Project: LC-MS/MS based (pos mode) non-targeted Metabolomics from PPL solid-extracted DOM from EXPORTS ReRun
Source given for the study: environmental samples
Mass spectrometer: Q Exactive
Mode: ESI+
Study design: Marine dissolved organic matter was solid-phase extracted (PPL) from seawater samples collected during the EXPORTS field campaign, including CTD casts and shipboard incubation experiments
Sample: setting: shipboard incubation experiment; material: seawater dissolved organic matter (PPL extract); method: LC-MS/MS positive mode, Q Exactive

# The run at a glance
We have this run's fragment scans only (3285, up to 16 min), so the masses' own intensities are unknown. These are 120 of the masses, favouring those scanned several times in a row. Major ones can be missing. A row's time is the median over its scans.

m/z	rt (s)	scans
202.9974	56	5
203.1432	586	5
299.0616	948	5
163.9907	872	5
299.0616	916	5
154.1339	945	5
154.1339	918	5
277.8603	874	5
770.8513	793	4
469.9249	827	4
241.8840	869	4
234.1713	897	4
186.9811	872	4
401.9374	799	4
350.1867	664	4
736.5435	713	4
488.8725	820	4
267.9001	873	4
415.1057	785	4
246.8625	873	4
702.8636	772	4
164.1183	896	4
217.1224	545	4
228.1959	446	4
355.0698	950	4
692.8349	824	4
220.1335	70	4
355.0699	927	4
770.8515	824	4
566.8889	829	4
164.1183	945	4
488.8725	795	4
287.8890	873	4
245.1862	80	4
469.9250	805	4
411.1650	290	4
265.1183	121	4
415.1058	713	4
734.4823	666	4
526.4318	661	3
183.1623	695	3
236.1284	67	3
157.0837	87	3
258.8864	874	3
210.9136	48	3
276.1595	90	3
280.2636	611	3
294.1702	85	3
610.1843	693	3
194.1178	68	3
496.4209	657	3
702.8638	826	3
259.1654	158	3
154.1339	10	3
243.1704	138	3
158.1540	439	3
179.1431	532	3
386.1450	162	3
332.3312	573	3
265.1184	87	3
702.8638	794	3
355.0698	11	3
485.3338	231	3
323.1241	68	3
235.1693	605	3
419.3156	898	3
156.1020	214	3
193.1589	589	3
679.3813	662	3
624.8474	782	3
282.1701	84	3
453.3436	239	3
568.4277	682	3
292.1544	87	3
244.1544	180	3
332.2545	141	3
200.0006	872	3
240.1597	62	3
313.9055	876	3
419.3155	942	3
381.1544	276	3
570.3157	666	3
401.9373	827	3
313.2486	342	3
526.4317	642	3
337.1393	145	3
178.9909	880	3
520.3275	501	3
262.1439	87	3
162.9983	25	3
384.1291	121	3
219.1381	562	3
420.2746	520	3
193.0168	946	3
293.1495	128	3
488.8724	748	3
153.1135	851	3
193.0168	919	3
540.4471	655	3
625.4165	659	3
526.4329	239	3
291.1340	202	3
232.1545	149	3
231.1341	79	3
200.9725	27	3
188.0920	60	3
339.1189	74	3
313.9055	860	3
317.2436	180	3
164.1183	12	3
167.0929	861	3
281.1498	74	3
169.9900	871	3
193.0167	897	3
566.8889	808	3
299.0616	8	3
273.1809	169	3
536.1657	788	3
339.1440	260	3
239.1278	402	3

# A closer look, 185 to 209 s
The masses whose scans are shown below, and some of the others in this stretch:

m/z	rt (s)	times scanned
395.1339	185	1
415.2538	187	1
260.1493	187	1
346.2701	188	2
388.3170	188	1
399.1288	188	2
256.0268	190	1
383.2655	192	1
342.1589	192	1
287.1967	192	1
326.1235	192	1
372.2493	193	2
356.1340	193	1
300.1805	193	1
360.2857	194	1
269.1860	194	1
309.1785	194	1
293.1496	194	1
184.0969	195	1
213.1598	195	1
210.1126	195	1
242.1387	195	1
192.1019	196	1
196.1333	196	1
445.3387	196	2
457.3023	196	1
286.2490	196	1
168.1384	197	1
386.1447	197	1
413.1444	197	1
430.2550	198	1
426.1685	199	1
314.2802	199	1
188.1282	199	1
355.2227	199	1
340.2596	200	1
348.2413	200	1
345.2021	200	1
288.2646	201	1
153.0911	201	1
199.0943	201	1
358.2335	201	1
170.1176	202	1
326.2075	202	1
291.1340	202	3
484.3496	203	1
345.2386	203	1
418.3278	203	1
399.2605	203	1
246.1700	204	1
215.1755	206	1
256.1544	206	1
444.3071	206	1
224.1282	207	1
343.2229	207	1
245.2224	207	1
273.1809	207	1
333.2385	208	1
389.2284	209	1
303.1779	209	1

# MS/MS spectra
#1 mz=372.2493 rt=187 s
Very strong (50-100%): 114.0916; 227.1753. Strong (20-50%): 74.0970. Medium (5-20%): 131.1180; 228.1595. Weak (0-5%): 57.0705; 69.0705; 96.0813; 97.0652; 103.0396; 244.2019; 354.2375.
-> Ion C18H34N3O5+, likely [M+H]+ of C18H33N3O5; structure open.
Annotated peaks:
  74.0970: C4H12N+
  96.0813: C6H10N+
  114.0916: C6H12NO+
  131.1180: C6H15N2O+
  227.1753: C12H23N2O2+
  228.1595: C12H22NO3+
  244.2019: C12H26N3O2+

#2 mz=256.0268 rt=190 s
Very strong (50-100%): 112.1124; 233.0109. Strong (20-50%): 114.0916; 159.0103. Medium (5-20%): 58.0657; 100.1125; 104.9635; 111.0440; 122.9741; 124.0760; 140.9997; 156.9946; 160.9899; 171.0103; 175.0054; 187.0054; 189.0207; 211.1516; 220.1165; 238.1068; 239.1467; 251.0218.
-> Reads as iron adduct ion (FeC9H14NO4+).

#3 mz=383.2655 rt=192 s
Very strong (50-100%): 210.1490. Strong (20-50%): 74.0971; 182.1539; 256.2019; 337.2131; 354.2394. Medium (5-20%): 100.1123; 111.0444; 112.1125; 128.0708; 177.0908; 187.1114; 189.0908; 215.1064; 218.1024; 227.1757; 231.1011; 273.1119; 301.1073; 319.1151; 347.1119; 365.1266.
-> Ion C19H35N4O4+, likely [M+H]+ of C19H34N4O4; structure open. This scan alone may not settle the call.
Annotated peaks:
  74.0971: C4H12N+
  100.1123: C6H14N+
  111.0444: C6H7O2+
  112.1125: C7H14N+
  128.0708: C6H10NO2+
  177.0908: C11H13O2+
  182.1539: C11H20NO+
  187.1114: C13H15O+
  189.0908: C12H13O2+
  210.1490: C12H20NO2+
  227.1757: C12H23N2O2+
  256.2019: C13H26N3O2+
  337.2131: C18H29N2O4+ (loss of CH6N2)
  354.2394: C18H32N3O4+ (loss of CH3N)

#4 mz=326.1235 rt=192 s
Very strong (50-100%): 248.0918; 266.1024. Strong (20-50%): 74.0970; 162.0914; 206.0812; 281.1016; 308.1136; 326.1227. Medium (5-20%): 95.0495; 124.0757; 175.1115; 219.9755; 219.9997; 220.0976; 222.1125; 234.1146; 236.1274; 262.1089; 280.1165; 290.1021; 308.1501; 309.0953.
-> Ion C15H20NO7+, likely [M+H]+ of C15H19NO7; structure open.
Annotated peaks:
  74.0970: C4H12N+
  95.0495: C6H7O+
  124.0757: C7H10NO+
  162.0914: C10H12NO+
  175.1115: C12H15O+
  206.0812: C11H12NO3+
  220.0976: C12H14NO3+
  222.1125: C12H16NO3+
  248.0918: C13H14NO4+ (loss of C2H6O3)
  262.1089: C14H16NO4+ (loss of CH2O2 + H2O)
  266.1024: C13H16NO5+ (loss of C2H4O2)
  308.1136: C15H18NO6+ (loss of H2O)
  326.1227: precursor

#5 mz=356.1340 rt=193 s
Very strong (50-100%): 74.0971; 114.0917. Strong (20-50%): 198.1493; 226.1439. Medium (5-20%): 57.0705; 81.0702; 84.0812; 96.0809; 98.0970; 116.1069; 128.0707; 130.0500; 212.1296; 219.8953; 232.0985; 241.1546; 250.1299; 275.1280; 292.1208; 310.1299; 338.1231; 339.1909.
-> Ion formula probably C16H22NO8+. This scan alone may not settle the call.
Annotated peaks:
  57.0705: C4H9+
  74.0971: C4H12N+
  81.0702: C6H9+
  84.0812: C5H10N+
  96.0809: C6H10N+
  98.0970: C6H12N+
  114.0917: C6H12NO+
  116.1069: C6H14NO+
  128.0707: C6H10NO2+
  130.0500: C5H8NO3+
  212.1296: C11H18NO3+
  226.1439: C12H20NO3+
  310.1299: C15H20NO6+ (loss of CH2O2)

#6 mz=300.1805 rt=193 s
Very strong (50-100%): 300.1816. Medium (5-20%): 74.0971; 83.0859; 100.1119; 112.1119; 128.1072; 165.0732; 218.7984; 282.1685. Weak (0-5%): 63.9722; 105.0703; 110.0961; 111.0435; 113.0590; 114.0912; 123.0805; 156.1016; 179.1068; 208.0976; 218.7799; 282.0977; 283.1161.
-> Ion formula probably C15H26NO5+.
Annotated peaks:
  74.0971: C4H12N+
  83.0859: C6H11+
  100.1119: C6H14N+
  105.0703: C8H9+
  110.0961: C7H12N+
  111.0435: C6H7O2+
  112.1119: C7H14N+
  114.0912: C6H12NO+
  123.0805: C8H11O+
  128.1072: C7H14NO+
  156.1016: C8H14NO2+
  179.1068: C11H15O2+
  300.1816: precursor

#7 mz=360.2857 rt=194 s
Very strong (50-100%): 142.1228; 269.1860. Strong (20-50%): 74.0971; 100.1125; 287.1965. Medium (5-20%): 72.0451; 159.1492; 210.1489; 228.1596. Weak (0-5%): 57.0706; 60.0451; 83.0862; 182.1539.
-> Ion C18H38N3O4+, likely [M+NH4]+ of C18H34N2O4; structure open. This scan alone may not settle the call.
Annotated peaks:
  60.0451: C2H6NO+
  72.0451: C3H6NO+
  74.0971: C4H12N+
  83.0862: C6H11+
  100.1125: C6H14N+
  142.1228: C8H16NO+
  159.1492: C8H19N2O+
  228.1596: C12H22NO3+
  287.1965: C14H27N2O4+ (loss of C4H11N)

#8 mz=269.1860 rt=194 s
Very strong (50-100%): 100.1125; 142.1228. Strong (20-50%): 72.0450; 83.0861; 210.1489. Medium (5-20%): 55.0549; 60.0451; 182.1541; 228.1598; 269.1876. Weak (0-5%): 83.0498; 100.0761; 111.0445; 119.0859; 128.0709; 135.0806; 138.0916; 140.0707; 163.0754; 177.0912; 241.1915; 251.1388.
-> Ion formula probably C14H25N2O3+.
Annotated peaks:
  55.0549: C4H7+
  60.0451: C2H6NO+
  72.0450: C3H6NO+
  83.0861: C6H11+
  100.1125: C6H14N+
  142.1228: C8H16NO+
  182.1541: C11H20NO+ (loss of C3H5NO2)
  210.1489: C12H20NO2+ (loss of C2H5NO)
  228.1598: C12H22NO3+ (loss of C2H3N)
  269.1876: precursor

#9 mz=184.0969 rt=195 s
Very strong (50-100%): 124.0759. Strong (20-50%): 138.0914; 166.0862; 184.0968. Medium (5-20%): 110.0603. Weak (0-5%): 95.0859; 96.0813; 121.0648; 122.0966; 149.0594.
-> Ion C9H14NO3+, likely [M+H]+ of C9H13NO3; structure open.
Chance of each structure for C9H13NO3 [M+H]+:
  CC1(C)OC(=O)C2C(=O)NCCC21, p=0.07
  O=C(O)CC12CCCN1C(=O)CC2 (in silico), p=0.04
  other, p=0.89
Annotated peaks:
  110.0603: C6H8NO+ (loss of C3H6O2)
  124.0759: C7H10NO+ (loss of C2H4O2)
  138.0914: C8H12NO+ (loss of CH2O2)
  166.0862: C9H12NO2+ (loss of H2O)
  184.0968: precursor

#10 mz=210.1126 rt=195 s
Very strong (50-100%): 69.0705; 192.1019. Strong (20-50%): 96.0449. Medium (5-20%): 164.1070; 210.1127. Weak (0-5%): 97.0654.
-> Ion C11H16NO3+, likely [M+H]+ of C11H15NO3; structure open.
Chance of each structure for C11H15NO3 [M+H]+:
  6-(2-oxo-1-pyridinyl)hexanoic acid, O=C(O)CCCCCn1ccccc1=O, p=0.09
  6-(2-methylidene-5-oxopyrrol-1-yl)hexanoic acid, C=C1C=CC(=O)N1CCCCCC(=O)O, p=0.05
  other, p=0.86
Annotated peaks:
  69.0705: C5H9+
  96.0449: C5H6NO+
  164.1070: C10H14NO+ (loss of CH2O2)
  192.1019: C11H14NO2+ (loss of H2O)
  210.1127: precursor

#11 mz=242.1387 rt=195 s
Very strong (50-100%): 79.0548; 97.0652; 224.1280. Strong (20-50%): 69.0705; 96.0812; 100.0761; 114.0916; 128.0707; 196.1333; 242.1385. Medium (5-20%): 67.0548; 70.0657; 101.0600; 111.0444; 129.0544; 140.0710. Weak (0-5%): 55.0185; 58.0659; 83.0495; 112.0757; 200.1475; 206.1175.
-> Ion C12H20NO4+, likely [M+H]+ of C12H19NO4; structure open.
Chance of each structure for C12H19NO4 [M+H]+:
  6-(7-oxabicyclo[2.2.1]heptan-2-ylamino)-6-oxohexanoic acid, O=C(O)CCCCC(=O)NC1CC2CCC1O2, p=0.27
  other, p=0.73
Annotated peaks:
  55.0185: C3H3O+
  67.0548: C5H7+
  69.0705: C5H9+
  70.0657: C4H8N+
  79.0548: C6H7+
  83.0495: C5H7O+
  96.0812: C6H10N+
  97.0652: C6H9O+
  100.0761: C5H10NO+
  101.0600: C5H9O2+
  111.0444: C6H7O2+
  112.0757: C6H10NO+
  114.0916: C6H12NO+
  128.0707: C6H10NO2+
  129.0544: C6H9O3+
  140.0710: C7H10NO2+
  196.1333: C11H18NO2+ (loss of CH2O2)
  224.1280: C12H18NO3+ (loss of H2O)
  242.1385: precursor

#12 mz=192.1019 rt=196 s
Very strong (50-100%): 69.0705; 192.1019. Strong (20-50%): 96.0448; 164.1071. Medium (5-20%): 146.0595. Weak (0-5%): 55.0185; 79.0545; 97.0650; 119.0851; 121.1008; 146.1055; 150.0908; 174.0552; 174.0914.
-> Comes out with scan 10, and the two masses fit one molecule, C11H15NO3, as [M+H]+ there and [M+H-H2O]+ here. So this ion is probably C11H14NO2+.
Annotated peaks:
  69.0705: C5H9+
  96.0448: C5H6NO+ (loss of C6H8O)
  97.0650: C6H9O+ (loss of C5H5NO)
  146.0595: C9H8NO+ (loss of C2H6O)
  150.0908: C9H12NO+ (loss of C2H2O)
  164.1071: C10H14NO+ (loss of CO)
  192.1019: precursor

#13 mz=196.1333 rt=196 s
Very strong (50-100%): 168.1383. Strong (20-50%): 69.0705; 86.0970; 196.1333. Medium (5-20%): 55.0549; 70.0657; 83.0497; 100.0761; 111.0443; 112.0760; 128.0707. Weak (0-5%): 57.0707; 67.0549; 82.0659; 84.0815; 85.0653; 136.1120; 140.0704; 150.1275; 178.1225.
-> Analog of N-Vinylcaprolactam (C=CN1CCCCCC1=O); mass difference +56.0262, +C3H4O. Ion C11H18NO2+, neutral C11H17NO2. The formula is firmer than the structure.
Annotated peaks:
  55.0549: C4H7+
  67.0549: C5H7+
  69.0705: C5H9+
  70.0657: C4H8N+
  82.0659: C5H8N+
  84.0815: C5H10N+
  100.0761: C5H10NO+ (loss of C6H8O)
  111.0443: C6H7O2+ (loss of C5H11N)
  112.0760: C6H10NO+ (loss of C5H8O)
  128.0707: C6H10NO2+ (loss of C5H8)
  168.1383: C10H18NO+ (loss of CO)
  178.1225: C11H16NO+ (loss of H2O)
  196.1333: precursor

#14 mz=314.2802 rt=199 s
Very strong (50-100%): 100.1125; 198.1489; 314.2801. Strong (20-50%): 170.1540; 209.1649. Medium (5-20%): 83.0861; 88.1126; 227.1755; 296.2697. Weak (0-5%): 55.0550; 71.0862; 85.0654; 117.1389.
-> Ion C17H36N3O2+, likely [M+H]+ of C17H35N3O2; structure open.
Chance of each structure for C17H35N3O2 [M+H]+:
  CCCCCNC(=O)CCCCC(=O)NCCCCCCN (in silico), p=0.20
  other, p=0.80
Annotated peaks:
  55.0550: C4H7+
  83.0861: C6H11+
  88.1126: C5H14N+
  100.1125: C6H14N+
  117.1389: C6H17N2+
  170.1540: C10H20NO+
  198.1489: C11H20NO2+
  227.1755: C12H23N2O2+ (loss of C5H13N)
  296.2697: C17H34N3O+ (loss of H2O)
  314.2801: precursor

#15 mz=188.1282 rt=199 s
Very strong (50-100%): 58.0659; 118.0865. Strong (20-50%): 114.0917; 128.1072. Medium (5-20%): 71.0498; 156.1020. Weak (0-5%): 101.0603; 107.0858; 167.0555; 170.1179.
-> Ion C9H18NO3+, likely [M+H]+ of C9H17NO3; structure open.
Annotated peaks:
  58.0659: C3H8N+
  71.0498: C4H7O+
  114.0917: C6H12NO+ (loss of C3H6O2)
  118.0865: C5H12NO2+ (loss of C4H6O)
  128.1072: C7H14NO+ (loss of C2H4O2)
  156.1020: C8H14NO2+ (loss of CH4O)

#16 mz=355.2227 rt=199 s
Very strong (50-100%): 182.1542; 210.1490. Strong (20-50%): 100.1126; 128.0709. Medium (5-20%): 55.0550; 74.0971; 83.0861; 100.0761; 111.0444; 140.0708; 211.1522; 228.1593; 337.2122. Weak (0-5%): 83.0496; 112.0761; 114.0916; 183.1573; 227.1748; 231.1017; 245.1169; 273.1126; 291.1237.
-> The ion is C18H31N2O5+.
Annotated peaks:
  55.0550: C4H7+
  74.0971: C4H12N+
  83.0496: C5H7O+
  83.0861: C6H11+
  100.0761: C5H10NO+
  100.1126: C6H14N+
  111.0444: C6H7O2+
  112.0761: C6H10NO+
  128.0709: C6H10NO2+
  140.0708: C7H10NO2+
  182.1542: C11H20NO+
  210.1490: C12H20NO2+
  228.1593: C12H22NO3+
  337.2122: C18H29N2O4+ (loss of H2O)

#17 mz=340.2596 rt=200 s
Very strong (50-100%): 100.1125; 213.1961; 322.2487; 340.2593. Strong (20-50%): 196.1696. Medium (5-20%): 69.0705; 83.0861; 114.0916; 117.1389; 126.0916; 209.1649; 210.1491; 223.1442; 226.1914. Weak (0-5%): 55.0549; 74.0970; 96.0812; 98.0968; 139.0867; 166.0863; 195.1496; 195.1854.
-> Ion C18H34N3O3+, likely [M+H]+ of C18H33N3O3; structure open.
Chance of each structure for C18H33N3O3 [M+H]+:
  O=C1CCCCCNC(=O)CCCCC(=O)NCCCCCCN1 (in silico), p=0.17
  O=C1CCCCCNC(=O)CCCCCNC(=O)CCCCCN1, p=0.12
  other, p=0.71
Annotated peaks:
  55.0549: C4H7+
  69.0705: C5H9+
  74.0970: C4H12N+
  83.0861: C6H11+
  96.0812: C6H10N+
  100.1125: C6H14N+
  114.0916: C6H12NO+
  117.1389: C6H17N2+
  126.0916: C7H12NO+
  166.0863: C9H12NO2+
  196.1696: C12H22NO+
  209.1649: C12H21N2O+
  210.1491: C12H20NO2+
  213.1961: C12H25N2O+
  223.1442: C12H19N2O2+
  226.1914: C12H24N3O+
  340.2593: precursor

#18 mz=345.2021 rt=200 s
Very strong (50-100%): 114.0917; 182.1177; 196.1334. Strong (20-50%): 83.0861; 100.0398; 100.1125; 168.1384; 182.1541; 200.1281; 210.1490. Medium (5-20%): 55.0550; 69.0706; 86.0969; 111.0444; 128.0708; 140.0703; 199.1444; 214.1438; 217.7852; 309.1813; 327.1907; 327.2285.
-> Ion C16H29N2O6+, likely [M+H]+ of C16H28N2O6; structure open.
Annotated peaks:
  55.0550: C4H7+
  69.0706: C5H9+
  83.0861: C6H11+
  86.0969: C5H12N+
  100.0398: C4H6NO2+
  100.1125: C6H14N+
  111.0444: C6H7O2+
  114.0917: C6H12NO+
  128.0708: C6H10NO2+
  140.0703: C7H10NO2+
  168.1384: C10H18NO+
  182.1177: C10H16NO2+
  182.1541: C11H20NO+
  196.1334: C11H18NO2+
  199.1444: C10H19N2O2+
  200.1281: C10H18NO3+
  210.1490: C12H20NO2+
  214.1438: C11H20NO3+
  309.1813: C16H25N2O4+ (loss of 2 H2O)

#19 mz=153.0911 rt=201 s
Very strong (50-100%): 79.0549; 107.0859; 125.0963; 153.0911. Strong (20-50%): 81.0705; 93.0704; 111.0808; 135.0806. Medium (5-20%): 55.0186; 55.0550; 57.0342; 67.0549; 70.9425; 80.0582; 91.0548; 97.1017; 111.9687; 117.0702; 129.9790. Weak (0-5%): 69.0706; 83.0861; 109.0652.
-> The ion is C9H13O2+.
Annotated peaks:
  55.0186: C3H3O+ (loss of C6H10O)
  55.0550: C4H7+ (loss of C5H6O2)
  57.0342: C3H5O+ (loss of C6H8O)
  67.0549: C5H7+ (loss of C4H6O2)
  79.0549: C6H7+ (loss of C3H6O2)
  81.0705: C6H9+ (loss of C3H4O2)
  83.0861: C6H11+ (loss of C3H2O2)
  91.0548: C7H7+ (loss of C2H6O2)
  93.0704: C7H9+ (loss of C2H4O2)
  97.1017: C7H13+ (loss of C2O2)
  107.0859: C8H11+ (loss of CH2O2)
  109.0652: C7H9O+ (loss of C2H4O)
  111.0808: C7H11O+ (loss of C2H2O)
  117.0702: C9H9+ (loss of 2 H2O)
  125.0963: C8H13O+ (loss of CO)
  135.0806: C9H11O+ (loss of H2O)
  153.0911: precursor

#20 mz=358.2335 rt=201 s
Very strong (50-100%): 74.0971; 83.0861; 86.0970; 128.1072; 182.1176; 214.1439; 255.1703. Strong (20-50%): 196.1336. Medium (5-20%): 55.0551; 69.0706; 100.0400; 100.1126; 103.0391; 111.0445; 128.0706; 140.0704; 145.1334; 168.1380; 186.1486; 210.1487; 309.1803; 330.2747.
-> Ion C17H32N3O5+, likely [M+H]+ of C17H31N3O5; structure open. This scan alone may not settle the call.
Annotated peaks:
  55.0551: C4H7+
  69.0706: C5H9+
  74.0971: C4H12N+
  83.0861: C6H11+
  86.0970: C5H12N+
  100.0400: C4H6NO2+
  100.1126: C6H14N+
  103.0391: C4H7O3+
  111.0445: C6H7O2+
  128.0706: C6H10NO2+
  128.1072: C7H14NO+
  140.0704: C7H10NO2+
  145.1334: C7H17N2O+
  168.1380: C10H18NO+
  182.1176: C10H16NO2+
  186.1486: C10H20NO2+
  196.1336: C11H18NO2+
  210.1487: C12H20NO2+
  214.1439: C11H20NO3+
  255.1703: C13H23N2O3+

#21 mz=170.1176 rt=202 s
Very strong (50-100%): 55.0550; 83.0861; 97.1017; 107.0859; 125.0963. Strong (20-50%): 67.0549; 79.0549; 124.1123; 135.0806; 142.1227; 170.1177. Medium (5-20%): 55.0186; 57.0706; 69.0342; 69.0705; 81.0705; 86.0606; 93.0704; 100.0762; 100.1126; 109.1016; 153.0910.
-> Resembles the [M+H-H2O]+ spectrum of Azelaic acid (O=C(O)CCCCCCCC(=O)O, m/z 171.1016); the precursor differs by +HN -O. Ion formula C9H16NO2+. The scaffold is a hypothesis.
Annotated peaks:
  55.0186: C3H3O+
  55.0550: C4H7+
  67.0549: C5H7+
  69.0342: C4H5O+
  69.0705: C5H9+
  79.0549: C6H7+ (loss of C3H9NO2)
  81.0705: C6H9+ (loss of C3H7NO2)
  83.0861: C6H11+ (loss of C3H5NO2)
  86.0606: C4H8NO+ (loss of C5H8O)
  93.0704: C7H9+ (loss of C2H7NO2)
  97.1017: C7H13+ (loss of C2H3NO2)
  100.1126: C6H14N+ (loss of C3H2O2)
  107.0859: C8H11+ (loss of CH5NO2)
  124.1123: C8H14N+ (loss of CH2O2)
  125.0963: C8H13O+ (loss of CH3NO)
  135.0806: C9H11O+ (loss of H2O + NH3)
  170.1177: precursor

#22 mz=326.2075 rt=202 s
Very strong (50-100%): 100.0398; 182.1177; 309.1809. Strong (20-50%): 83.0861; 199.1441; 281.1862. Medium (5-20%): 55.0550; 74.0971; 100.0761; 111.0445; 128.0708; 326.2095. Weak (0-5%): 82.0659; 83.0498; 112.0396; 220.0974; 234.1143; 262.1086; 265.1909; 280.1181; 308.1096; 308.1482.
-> The ion is C16H28N3O4+.
Annotated peaks:
  55.0550: C4H7+
  74.0971: C4H12N+
  83.0861: C6H11+
  100.0398: C4H6NO2+
  100.0761: C5H10NO+
  111.0445: C6H7O2+
  128.0708: C6H10NO2+
  182.1177: C10H16NO2+
  199.1441: C10H19N2O2+
  281.1862: C15H25N2O3+ (loss of CH3NO)
  309.1809: C16H25N2O4+ (loss of NH3)
  326.2095: precursor

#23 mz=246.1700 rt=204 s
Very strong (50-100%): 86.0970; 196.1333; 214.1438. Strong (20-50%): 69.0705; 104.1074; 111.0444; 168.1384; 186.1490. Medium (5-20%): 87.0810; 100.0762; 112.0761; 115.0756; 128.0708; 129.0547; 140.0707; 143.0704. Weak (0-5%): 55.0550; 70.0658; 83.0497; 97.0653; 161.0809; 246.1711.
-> The ion is C12H24NO4+.
Annotated peaks:
  55.0550: C4H7+
  69.0705: C5H9+
  83.0497: C5H7O+
  86.0970: C5H12N+
  87.0810: C5H11O+
  100.0762: C5H10NO+
  104.1074: C5H14NO+
  111.0444: C6H7O2+
  112.0761: C6H10NO+
  115.0756: C6H11O2+
  128.0708: C6H10NO2+
  129.0547: C6H9O3+
  143.0704: C7H11O3+
  168.1384: C10H18NO+ (loss of C2H6O3)
  186.1490: C10H20NO2+ (loss of C2H4O2)
  196.1333: C11H18NO2+
  214.1438: C11H20NO3+ (loss of CH4O)
  246.1711: precursor

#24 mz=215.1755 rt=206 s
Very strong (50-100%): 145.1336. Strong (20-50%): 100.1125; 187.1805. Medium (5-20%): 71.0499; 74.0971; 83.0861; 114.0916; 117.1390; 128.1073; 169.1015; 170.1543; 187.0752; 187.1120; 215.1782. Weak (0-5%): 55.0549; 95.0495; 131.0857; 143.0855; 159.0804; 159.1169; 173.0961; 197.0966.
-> Ion C11H23N2O2+, likely [M+H]+ of C11H22N2O2; structure open.
Chance of each structure for C11H22N2O2 [M+H]+:
  N-(6-formamidohexyl)-2-methylpropanamide, CC(C)C(=O)NCCCCCCNC=O, p=0.13
  CCCC(=O)NCCCCCCNC=O (in silico), p=0.08
  other, p=0.79
Annotated peaks:
  55.0549: C4H7+
  71.0499: C4H7O+
  74.0971: C4H12N+
  83.0861: C6H11+
  100.1125: C6H14N+
  114.0916: C6H12NO+
  117.1390: C6H17N2+ (loss of C5H6O2)
  128.1073: C7H14NO+ (loss of C4H9NO)
  145.1336: C7H17N2O+ (loss of C4H6O)
  170.1543: C10H20NO+ (loss of CH3NO)
  187.1805: C10H23N2O+ (loss of CO)
  215.1782: precursor

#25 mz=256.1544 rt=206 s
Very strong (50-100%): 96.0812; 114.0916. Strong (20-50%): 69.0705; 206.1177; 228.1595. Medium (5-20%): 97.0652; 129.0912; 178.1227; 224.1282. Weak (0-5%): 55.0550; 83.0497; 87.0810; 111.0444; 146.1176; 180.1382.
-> The ion is C13H22NO4+. Class: Fatty Acyls.
Annotated peaks:
  69.0705: C5H9+
  87.0810: C5H11O+
  96.0812: C6H10N+
  97.0652: C6H9O+
  114.0916: C6H12NO+
  129.0912: C7H13O2+
  146.1176: C7H16NO2+
  178.1227: C11H16NO+ (loss of C2H6O3)
  180.1382: C11H18NO+ (loss of C2H4O3)
  206.1177: C12H16NO2+
  224.1282: C12H18NO3+ (loss of CH4O)
  228.1595: C12H22NO3+ (loss of CO)

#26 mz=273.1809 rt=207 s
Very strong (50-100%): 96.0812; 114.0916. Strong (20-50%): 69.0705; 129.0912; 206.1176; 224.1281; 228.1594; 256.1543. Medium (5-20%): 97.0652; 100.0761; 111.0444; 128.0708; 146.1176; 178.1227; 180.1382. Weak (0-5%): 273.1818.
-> The ion is C13H25N2O4+. Class: Fatty Acyls.
Annotated peaks:
  69.0705: C5H9+
  96.0812: C6H10N+
  97.0652: C6H9O+
  100.0761: C5H10NO+
  111.0444: C6H7O2+
  114.0916: C6H12NO+
  128.0708: C6H10NO2+
  129.0912: C7H13O2+
  146.1176: C7H16NO2+
  178.1227: C11H16NO+
  180.1382: C11H18NO+ (loss of C2H7NO3)
  206.1176: C12H16NO2+
  224.1281: C12H18NO3+
  228.1594: C12H22NO3+ (loss of CH3NO)
  256.1543: C13H22NO4+ (loss of NH3)
  273.1818: precursor

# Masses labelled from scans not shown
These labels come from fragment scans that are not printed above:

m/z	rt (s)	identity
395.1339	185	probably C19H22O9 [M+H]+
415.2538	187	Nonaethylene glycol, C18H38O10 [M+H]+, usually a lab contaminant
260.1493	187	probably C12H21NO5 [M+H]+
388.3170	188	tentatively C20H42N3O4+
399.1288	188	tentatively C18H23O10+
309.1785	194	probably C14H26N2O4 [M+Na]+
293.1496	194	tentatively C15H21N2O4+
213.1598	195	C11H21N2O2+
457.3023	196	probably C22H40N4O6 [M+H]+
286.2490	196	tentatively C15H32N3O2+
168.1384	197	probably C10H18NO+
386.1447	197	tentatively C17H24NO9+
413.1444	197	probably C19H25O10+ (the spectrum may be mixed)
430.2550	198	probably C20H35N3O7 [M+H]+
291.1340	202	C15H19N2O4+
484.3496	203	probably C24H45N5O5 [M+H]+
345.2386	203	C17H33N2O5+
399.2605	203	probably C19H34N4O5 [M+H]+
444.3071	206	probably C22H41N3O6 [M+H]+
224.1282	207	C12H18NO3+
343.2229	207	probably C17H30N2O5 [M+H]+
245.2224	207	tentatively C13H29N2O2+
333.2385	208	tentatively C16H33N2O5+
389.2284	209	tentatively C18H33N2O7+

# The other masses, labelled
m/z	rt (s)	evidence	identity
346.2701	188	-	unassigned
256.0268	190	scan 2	probably an iron adduct ion
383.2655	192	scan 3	probably C19H34N4O4 [M+H]+
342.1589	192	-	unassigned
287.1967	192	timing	probably [M+H]+ of the molecule that gives 309.1785 (C14H26N2O4)
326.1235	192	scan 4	probably C15H19NO7 [M+H]+
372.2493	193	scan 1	probably C18H33N3O5 [M+H]+
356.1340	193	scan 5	tentatively C16H22NO8+
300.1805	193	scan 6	tentatively C15H26NO5+
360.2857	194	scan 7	probably C18H34N2O4 [M+NH4]+
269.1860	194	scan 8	tentatively C14H25N2O3+
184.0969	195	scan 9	probably C9H13NO3 [M+H]+
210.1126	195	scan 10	probably C11H15NO3 [M+H]+
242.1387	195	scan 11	probably C12H19NO4 [M+H]+
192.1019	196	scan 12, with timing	probably [M+H-H2O]+ of the molecule that gives 210.1126 (C11H15NO3)
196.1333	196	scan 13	C11H18NO2+
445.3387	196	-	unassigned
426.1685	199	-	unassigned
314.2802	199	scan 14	probably C17H35N3O2 [M+H]+
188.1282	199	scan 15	probably C9H17NO3 [M+H]+
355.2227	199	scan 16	C18H31N2O5+
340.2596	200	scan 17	probably C18H33N3O3 [M+H]+
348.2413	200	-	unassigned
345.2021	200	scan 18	probably C16H28N2O6 [M+H]+
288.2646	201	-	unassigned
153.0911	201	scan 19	C9H13O2+
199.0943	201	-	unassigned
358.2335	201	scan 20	probably C17H31N3O5 [M+H]+
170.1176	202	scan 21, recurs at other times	C9H16NO2+ (perhaps background, or a peak's tail)
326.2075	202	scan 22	C16H28N3O4+
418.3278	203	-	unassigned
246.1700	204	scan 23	C12H24NO4+
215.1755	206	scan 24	probably C11H22N2O2 [M+H]+
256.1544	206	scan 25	C13H22NO4+
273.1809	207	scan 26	C13H25N2O4+
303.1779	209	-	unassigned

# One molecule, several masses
- At 194 s, 2 masses probably come from one molecule, C14H26N2O4: 309.1785 [M+Na]+ and 287.1967 [M+H]+.
- At 195 s, 2 masses probably come from one molecule, C11H15NO3: 210.1126 [M+H]+ and 192.1019 [M+H-H2O]+.